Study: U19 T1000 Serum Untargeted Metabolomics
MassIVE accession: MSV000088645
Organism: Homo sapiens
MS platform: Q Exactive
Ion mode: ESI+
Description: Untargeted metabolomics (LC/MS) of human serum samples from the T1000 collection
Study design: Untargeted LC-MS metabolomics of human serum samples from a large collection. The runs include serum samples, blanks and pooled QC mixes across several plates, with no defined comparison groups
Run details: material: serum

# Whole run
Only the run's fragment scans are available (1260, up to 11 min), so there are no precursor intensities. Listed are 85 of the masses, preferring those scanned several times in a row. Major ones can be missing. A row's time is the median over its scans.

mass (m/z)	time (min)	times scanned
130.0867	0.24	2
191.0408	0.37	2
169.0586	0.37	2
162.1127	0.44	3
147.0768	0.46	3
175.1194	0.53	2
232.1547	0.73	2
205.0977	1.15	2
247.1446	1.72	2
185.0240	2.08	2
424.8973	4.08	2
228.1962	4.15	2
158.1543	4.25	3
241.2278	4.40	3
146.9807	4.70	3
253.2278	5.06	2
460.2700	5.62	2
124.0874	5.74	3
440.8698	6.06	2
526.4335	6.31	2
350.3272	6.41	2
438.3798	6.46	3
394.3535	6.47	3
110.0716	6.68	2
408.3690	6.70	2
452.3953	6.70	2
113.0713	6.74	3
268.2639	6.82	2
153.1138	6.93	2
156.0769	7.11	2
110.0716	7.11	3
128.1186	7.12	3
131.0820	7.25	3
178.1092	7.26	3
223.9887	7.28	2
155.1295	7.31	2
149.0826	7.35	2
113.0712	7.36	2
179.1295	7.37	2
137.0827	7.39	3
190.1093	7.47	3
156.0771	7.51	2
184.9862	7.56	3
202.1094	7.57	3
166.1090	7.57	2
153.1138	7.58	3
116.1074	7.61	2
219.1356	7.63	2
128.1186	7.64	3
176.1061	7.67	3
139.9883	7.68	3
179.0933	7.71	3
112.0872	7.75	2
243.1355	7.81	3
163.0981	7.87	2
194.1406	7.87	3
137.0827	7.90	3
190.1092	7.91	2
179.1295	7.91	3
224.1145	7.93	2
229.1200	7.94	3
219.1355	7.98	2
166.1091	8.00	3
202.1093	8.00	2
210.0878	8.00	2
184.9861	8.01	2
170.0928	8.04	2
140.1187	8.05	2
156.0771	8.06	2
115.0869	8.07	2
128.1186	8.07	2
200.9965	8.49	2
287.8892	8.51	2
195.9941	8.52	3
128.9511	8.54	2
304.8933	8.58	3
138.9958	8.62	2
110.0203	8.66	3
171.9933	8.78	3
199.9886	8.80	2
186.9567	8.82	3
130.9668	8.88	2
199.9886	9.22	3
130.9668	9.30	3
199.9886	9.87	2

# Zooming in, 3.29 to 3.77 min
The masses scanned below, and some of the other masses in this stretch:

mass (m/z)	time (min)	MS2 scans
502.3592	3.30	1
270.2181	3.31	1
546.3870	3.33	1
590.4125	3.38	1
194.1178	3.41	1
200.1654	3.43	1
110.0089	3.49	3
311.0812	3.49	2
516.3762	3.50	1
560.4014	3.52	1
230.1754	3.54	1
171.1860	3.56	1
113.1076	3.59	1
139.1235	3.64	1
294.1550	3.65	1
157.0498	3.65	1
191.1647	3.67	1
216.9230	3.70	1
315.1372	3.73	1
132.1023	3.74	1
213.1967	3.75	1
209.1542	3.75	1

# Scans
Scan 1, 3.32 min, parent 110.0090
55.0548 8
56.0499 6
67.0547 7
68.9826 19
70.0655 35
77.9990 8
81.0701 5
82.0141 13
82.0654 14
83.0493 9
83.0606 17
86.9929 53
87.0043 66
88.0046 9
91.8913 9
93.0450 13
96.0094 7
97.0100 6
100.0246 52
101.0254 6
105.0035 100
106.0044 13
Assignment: Reads as magnesium adduct ion (MgC3H4NO2+).

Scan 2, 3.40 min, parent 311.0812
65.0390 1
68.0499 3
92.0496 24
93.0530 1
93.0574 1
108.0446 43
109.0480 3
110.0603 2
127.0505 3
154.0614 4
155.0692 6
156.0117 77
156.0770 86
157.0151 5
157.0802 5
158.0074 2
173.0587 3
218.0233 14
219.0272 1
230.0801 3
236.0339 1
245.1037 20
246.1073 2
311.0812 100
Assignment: Neutral formula C12H14N4O4S ([M+H]+); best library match Sulfadimethoxine, SMILES COc1cc(NS(=O)(=O)c2ccc(N)cc2)nc(OC)n1. The spectrum does not separate it from Sulfadoxine (COc1ncnc(NS(=O)(=O)c2ccc(N)cc2)c1OC). Belongs to Benzenoids > Benzene and substituted derivatives.
Assigned peaks:
- 311.0812: C12H15N4O4S+ precursor
- 245.1037: C12H13N4O2+ (loss of H2O2S)
- 218.0233: C6H8N3O4S+ (loss of C6H7N)
- 156.0770: C6H10N3O2+
- 156.0117: C6H6NO2S+
- 154.0614: C6H8N3O2+
- 127.0505: C5H7N2O2+
- 110.0603: C6H8NO+
- 108.0446: C6H6NO+
- 92.0496: C6H6N+
- 65.0390: C5H5+

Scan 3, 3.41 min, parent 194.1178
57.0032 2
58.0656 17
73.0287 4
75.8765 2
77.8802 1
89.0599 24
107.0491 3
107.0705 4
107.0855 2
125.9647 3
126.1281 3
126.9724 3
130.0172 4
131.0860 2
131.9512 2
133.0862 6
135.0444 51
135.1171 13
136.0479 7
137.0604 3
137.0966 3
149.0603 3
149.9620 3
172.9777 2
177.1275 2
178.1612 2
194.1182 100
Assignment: Tentative composition C11H16NO2+.
Assigned peaks:
- 194.1182: C11H16NO2+ precursor
- 149.0603: C9H9O2+ (loss of C2H7N)
- 137.0966: C9H13O+ (loss of C2H3NO)
- 137.0604: C8H9O2+ (loss of C3H7N)
- 135.1171: C10H15+ (loss of CHNO2)
- 135.0444: C8H7O2+ (loss of C3H9N)
- 131.0860: C10H11+ (loss of CH5NO2)
- 107.0491: C7H7O+ (loss of C4H9NO)
- 73.0287: C3H5O2+
- 58.0656: C3H8N+
Possible structures for C11H16NO2 [M]+ (probability):
- 39% (3-carboxyphenyl)methyl-trimethylazanium, C[N+](C)(C)Cc1cccc(C(=O)O)c1
- 5% (4-carboxyphenyl)methyl-trimethylazanium, C[N+](C)(C)Cc1ccc(C(=O)O)cc1
- 56% not listed

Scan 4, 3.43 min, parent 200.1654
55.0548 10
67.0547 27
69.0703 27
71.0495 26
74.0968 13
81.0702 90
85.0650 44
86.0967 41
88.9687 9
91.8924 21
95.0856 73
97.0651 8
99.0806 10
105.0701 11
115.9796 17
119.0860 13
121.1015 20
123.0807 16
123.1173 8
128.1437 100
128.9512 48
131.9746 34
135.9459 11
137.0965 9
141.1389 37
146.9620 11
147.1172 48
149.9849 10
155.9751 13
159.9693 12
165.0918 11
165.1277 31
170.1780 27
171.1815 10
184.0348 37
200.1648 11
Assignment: Tentative composition C11H22NO2+. This scan alone may not settle the call.
Assigned peaks:
- 200.1648: C11H22NO2+ precursor
- 165.1277: C11H17O+ (loss of H2O + NH3)
- 147.1172: C11H15+ (loss of 2 H2O + NH3)
- 137.0965: C9H13O+
- 123.1173: C9H15+ (loss of C2H7NO2)
- 123.0807: C8H11O+
- 121.1015: C9H13+
- 119.0860: C9H11+
- 105.0701: C8H9+
- 99.0806: C6H11O+
- 97.0651: C6H9O+
- 95.0856: C7H11+
- 85.0650: C5H9O+
- 81.0702: C6H9+
- 71.0495: C4H7O+
- 69.0703: C5H9+
- 67.0547: C5H7+
- 55.0548: C4H7+

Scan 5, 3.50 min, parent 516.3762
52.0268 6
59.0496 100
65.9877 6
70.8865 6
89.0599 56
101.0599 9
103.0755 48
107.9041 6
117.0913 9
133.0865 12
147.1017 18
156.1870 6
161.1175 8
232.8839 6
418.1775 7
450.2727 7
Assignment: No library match. Formula: undetermined. By mass alone: 161.1175 C8H17O3+, 147.1017 C7H15O3+, 133.0865 C6H13O3+, 117.0913 C6H13O2+, 103.0755 C5H11O2+, 101.0599 C5H9O2+, 89.0599 C4H9O2+, 59.0496 C3H7O+. Often a marker: 89.0599 (polyethylene glycol unit); isomers are possible.

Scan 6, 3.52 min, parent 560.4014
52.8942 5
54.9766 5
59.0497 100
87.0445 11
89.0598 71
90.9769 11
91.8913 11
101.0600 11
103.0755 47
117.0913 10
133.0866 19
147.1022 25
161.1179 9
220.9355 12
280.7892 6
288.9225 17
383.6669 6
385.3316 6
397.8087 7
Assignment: Likely formula C26H54O11 ([M+NH4]+, ion C26H58NO11+). Likely class: Organooxygen compounds.
Assigned peaks:
- 385.3316: C23H45O4+
- 161.1179: C8H17O3+
- 147.1022: C7H15O3+
- 133.0866: C6H13O3+
- 117.0913: C6H13O2+
- 103.0755: C5H11O2+
- 101.0600: C5H9O2+
- 89.0598: C4H9O2+
- 87.0445: C4H7O2+
- 59.0497: C3H7O+

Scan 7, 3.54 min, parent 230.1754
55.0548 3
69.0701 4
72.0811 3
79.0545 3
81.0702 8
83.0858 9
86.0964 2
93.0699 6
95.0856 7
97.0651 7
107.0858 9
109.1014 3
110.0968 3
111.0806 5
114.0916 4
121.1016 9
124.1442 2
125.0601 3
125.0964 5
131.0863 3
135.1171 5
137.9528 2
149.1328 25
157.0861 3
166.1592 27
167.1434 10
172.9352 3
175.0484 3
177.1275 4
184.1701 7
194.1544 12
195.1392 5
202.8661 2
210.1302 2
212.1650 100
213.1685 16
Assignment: Likely formula C12H23NO3 ([M+H]+, ion C12H24NO3+). Likely class: Fatty Acyls.
Assigned peaks:
- 212.1650: C12H22NO2+ (loss of H2O)
- 195.1392: C12H19O2+ (loss of H2O + NH3)
- 194.1544: C12H20NO+ (loss of 2 H2O)
- 184.1701: C11H22NO+ (loss of CH2O2)
- 177.1275: C12H17O+ (loss of 2 H2O + NH3)
- 167.1434: C11H19O+ (loss of CH5NO2)
- 166.1592: C11H20N+ (loss of CH2O2 + H2O)
- 149.1328: C11H17+
- 135.1171: C10H15+
- 125.0964: C8H13O+
- 121.1016: C9H13+
- 111.0806: C7H11O+
- 107.0858: C8H11+
- 97.0651: C6H9O+
- 95.0856: C7H11+
- 93.0699: C7H9+
- 83.0858: C6H11+
- 81.0702: C6H9+
- 69.0701: C5H9+
Possible structures for C12H23NO3 [M+H]+ (probability):
- 21% 12-amino-12-oxododecanoic acid, NC(=O)CCCCCCCCCCC(=O)O (in silico)
- 79% not listed

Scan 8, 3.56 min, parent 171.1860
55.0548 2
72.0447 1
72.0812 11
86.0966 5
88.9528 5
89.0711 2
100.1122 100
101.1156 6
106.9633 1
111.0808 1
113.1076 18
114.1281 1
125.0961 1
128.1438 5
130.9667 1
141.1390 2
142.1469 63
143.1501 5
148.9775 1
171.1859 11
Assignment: Likely formula C10H22N2 ([M+H]+, ion C10H23N2+).
Assigned peaks:
- 171.1859: C10H23N2+ precursor
- 128.1438: C8H18N+ (loss of C2H5N)
- 113.1076: C6H13N2+ (loss of C4H10)
- 100.1122: C6H14N+ (loss of C4H9N)
- 86.0966: C5H12N+ (loss of C5H11N)
- 72.0812: C4H10N+ (loss of C6H13N)
Possible structures for C10H22N2 [M+H]+ (probability):
- 17% N,N,N',N'-tetraethylethene-1,2-diamine, CCN(C=CN(CC)CC)CC
- 83% not listed

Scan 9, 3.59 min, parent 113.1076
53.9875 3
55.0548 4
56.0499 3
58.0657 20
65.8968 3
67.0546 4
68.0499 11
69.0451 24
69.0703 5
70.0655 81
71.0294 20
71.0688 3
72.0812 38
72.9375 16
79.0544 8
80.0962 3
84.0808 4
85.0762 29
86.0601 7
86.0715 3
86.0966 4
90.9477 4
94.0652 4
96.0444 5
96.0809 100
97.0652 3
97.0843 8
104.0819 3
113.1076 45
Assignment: Composition C6H13N2+; not identified further.
Assigned peaks:
- 113.1076: C6H13N2+ precursor
- 96.0809: C6H10N+ (loss of NH3)
- 85.0762: C4H9N2+ (loss of C2H4)
- 72.0812: C4H10N+ (loss of C2H3N)
- 70.0655: C4H8N+ (loss of C2H5N)
- 69.0703: C5H9+ (loss of CH4N2)
- 69.0451: C3H5N2+ (loss of C3H8)
- 68.0499: C4H6N+ (loss of C2H7N)
- 67.0546: C5H7+ (loss of CH6N2)
- 58.0657: C3H8N+ (loss of C3H5N)

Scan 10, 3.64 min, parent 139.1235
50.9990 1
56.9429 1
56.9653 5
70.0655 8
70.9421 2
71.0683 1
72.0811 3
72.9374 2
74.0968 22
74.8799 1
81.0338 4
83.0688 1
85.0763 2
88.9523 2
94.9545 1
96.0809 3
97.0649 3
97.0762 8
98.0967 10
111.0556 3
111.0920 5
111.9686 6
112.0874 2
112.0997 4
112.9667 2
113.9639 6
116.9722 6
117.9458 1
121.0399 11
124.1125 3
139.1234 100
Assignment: Tentative composition C8H15N2+. The call may need more than this one scan.
Assigned peaks:
- 139.1234: C8H15N2+ precursor
- 111.0920: C6H11N2+ (loss of C2H4)
- 98.0967: C6H12N+ (loss of C2H3N)
- 97.0762: C5H9N2+ (loss of C3H6)
- 96.0809: C6H10N+ (loss of C2H5N)
- 85.0763: C4H9N2+ (loss of C4H6)
- 74.0968: C4H12N+ (loss of C4H3N)
- 72.0811: C4H10N+ (loss of C4H5N)
- 70.0655: C4H8N+ (loss of C4H7N)

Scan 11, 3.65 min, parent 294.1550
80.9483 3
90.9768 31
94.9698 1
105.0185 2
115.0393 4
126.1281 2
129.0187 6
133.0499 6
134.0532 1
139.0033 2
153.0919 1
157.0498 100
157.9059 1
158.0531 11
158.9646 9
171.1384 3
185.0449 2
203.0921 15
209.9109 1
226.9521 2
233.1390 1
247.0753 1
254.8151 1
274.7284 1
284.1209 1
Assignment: [M+NH4]+ of C12H20O7, probably Triethyl citrate, CCOC(=O)CC(O)(CC(=O)OCC)C(=O)OCC. Likely class: Carboxylic acids and derivatives.
Assigned peaks:
- 203.0921: C9H15O5+ (loss of C3H9NO2)
- 157.0498: C7H9O4+
- 133.0499: C5H9O4+
- 129.0187: C5H5O4+
Possible structures for C12H20O7 [M+NH4]+ (probability):
- 89% Triethyl citrate, CCOC(=O)CC(O)(CC(=O)OCC)C(=O)OCC
- 11% not listed

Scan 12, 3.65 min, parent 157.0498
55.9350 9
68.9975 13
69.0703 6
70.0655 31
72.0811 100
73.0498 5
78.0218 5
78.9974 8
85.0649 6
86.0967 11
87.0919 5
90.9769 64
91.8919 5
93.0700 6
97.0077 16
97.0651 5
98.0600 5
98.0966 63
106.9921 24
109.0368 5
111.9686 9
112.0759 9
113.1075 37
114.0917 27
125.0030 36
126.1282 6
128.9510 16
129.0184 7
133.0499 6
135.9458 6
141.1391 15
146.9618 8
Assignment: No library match. Formula: undetermined. By mass alone: 129.0184 C5H5O4+, 97.0651 C6H9O+, 85.0649 C5H9O+, 69.0703 C5H9+.

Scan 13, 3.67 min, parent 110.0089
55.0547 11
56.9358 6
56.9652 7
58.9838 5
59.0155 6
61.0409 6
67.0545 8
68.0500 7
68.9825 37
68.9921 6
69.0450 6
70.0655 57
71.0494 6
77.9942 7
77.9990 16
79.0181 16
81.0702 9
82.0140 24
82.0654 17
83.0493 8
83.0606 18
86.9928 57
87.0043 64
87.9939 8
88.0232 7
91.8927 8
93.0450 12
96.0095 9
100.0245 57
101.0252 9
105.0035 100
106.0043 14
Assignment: Reads as magnesium adduct ion (MgC3H4NO2+).

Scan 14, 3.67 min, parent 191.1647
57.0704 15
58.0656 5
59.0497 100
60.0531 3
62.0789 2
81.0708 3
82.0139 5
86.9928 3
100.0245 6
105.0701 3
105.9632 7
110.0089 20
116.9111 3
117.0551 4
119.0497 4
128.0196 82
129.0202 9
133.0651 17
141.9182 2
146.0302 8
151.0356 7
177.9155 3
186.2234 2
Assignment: Likely formula C10H22O3 ([M+H]+, ion C10H23O3+). Some main peaks are unassigned, so the spectrum may be mixed.

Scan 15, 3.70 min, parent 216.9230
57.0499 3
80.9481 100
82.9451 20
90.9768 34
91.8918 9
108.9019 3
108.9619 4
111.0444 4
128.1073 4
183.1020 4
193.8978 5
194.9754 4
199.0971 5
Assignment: Reads as salt cluster ion (C2O2ClF3Na3+).

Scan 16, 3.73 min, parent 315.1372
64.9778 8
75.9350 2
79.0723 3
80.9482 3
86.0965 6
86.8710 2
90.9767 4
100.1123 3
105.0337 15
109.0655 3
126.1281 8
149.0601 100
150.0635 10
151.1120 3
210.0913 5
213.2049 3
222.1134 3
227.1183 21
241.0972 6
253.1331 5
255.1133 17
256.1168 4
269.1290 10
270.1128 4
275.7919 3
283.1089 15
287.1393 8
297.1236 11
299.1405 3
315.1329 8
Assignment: Likely formula C17H18N2O4 ([M+H]+, ion C17H19N2O4+).
Assigned peaks:
- 315.1329: C17H19N2O4+ precursor
- 297.1236: C17H17N2O3+ (loss of H2O)
- 287.1393: C16H19N2O3+ (loss of CO)
- 283.1089: C16H15N2O3+ (loss of CH4O)
- 270.1128: C16H16NO3+ (loss of CH3NO)
- 269.1290: C16H17N2O2+ (loss of CH2O2)
- 255.1133: C15H15N2O2+ (loss of C2H4O2)
- 241.0972: C14H13N2O2+ (loss of C3H6O2)
- 227.1183: C14H15N2O+ (loss of C3H4O3)
- 210.0913: C14H12NO+
- 149.0601: C9H9O2+
- 105.0337: C7H5O+
- 86.0965: C5H12N+

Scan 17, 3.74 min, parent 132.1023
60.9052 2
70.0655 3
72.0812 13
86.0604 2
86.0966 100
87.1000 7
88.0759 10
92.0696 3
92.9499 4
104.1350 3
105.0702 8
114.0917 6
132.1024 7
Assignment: Tentatively Leucine, CC(C)CC(N)C(=O)O or a related isomer (C6H13NO2, [M+H]+). Likely class: Carboxylic acids and derivatives.
Assigned peaks:
- 132.1024: C6H14NO2+ precursor
- 114.0917: C6H12NO+ (loss of H2O)
- 88.0759: C4H10NO+ (loss of C2H4O)
- 86.0966: C5H12N+ (loss of CH2O2)
- 72.0812: C4H10N+ (loss of C2H4O2)

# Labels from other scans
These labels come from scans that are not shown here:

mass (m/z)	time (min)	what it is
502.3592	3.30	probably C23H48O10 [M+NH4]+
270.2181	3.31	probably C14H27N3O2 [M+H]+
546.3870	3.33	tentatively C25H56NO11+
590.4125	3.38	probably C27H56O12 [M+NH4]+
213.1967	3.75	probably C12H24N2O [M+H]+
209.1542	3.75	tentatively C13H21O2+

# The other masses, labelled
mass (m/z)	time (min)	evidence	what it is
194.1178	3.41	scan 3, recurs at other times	tentatively C11H16NO2+ (perhaps background, or a peak's tail)
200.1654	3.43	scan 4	tentatively C11H22NO2+
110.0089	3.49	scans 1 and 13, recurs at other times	probably a magnesium adduct ion (perhaps background, or a peak's tail)
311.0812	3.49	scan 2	putatively Sulfadimethoxine or an isomer, C12H14N4O4S [M+H]+, often an added standard
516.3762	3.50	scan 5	unknown
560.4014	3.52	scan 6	probably C26H54O11 [M+NH4]+
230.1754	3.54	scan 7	probably C12H23NO3 [M+H]+
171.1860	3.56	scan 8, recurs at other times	probably C10H22N2 [M+H]+ (perhaps background, or a peak's tail)
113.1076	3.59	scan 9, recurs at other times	C6H13N2+ (perhaps background, or a peak's tail)
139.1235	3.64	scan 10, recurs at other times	tentatively C8H15N2+ (perhaps background, or a peak's tail)
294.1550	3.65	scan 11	likely Triethyl citrate, C12H20O7 [M+NH4]+, usually a lab contaminant
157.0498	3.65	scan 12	unknown
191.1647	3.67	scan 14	probably C10H22O3 [M+H]+ (the spectrum may be mixed)
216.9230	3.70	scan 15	probably a salt cluster ion
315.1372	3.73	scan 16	probably C17H18N2O4 [M+H]+
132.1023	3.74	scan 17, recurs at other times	tentatively Leucine or an isomer, C6H13NO2 [M+H]+ (perhaps background, or a peak's tail)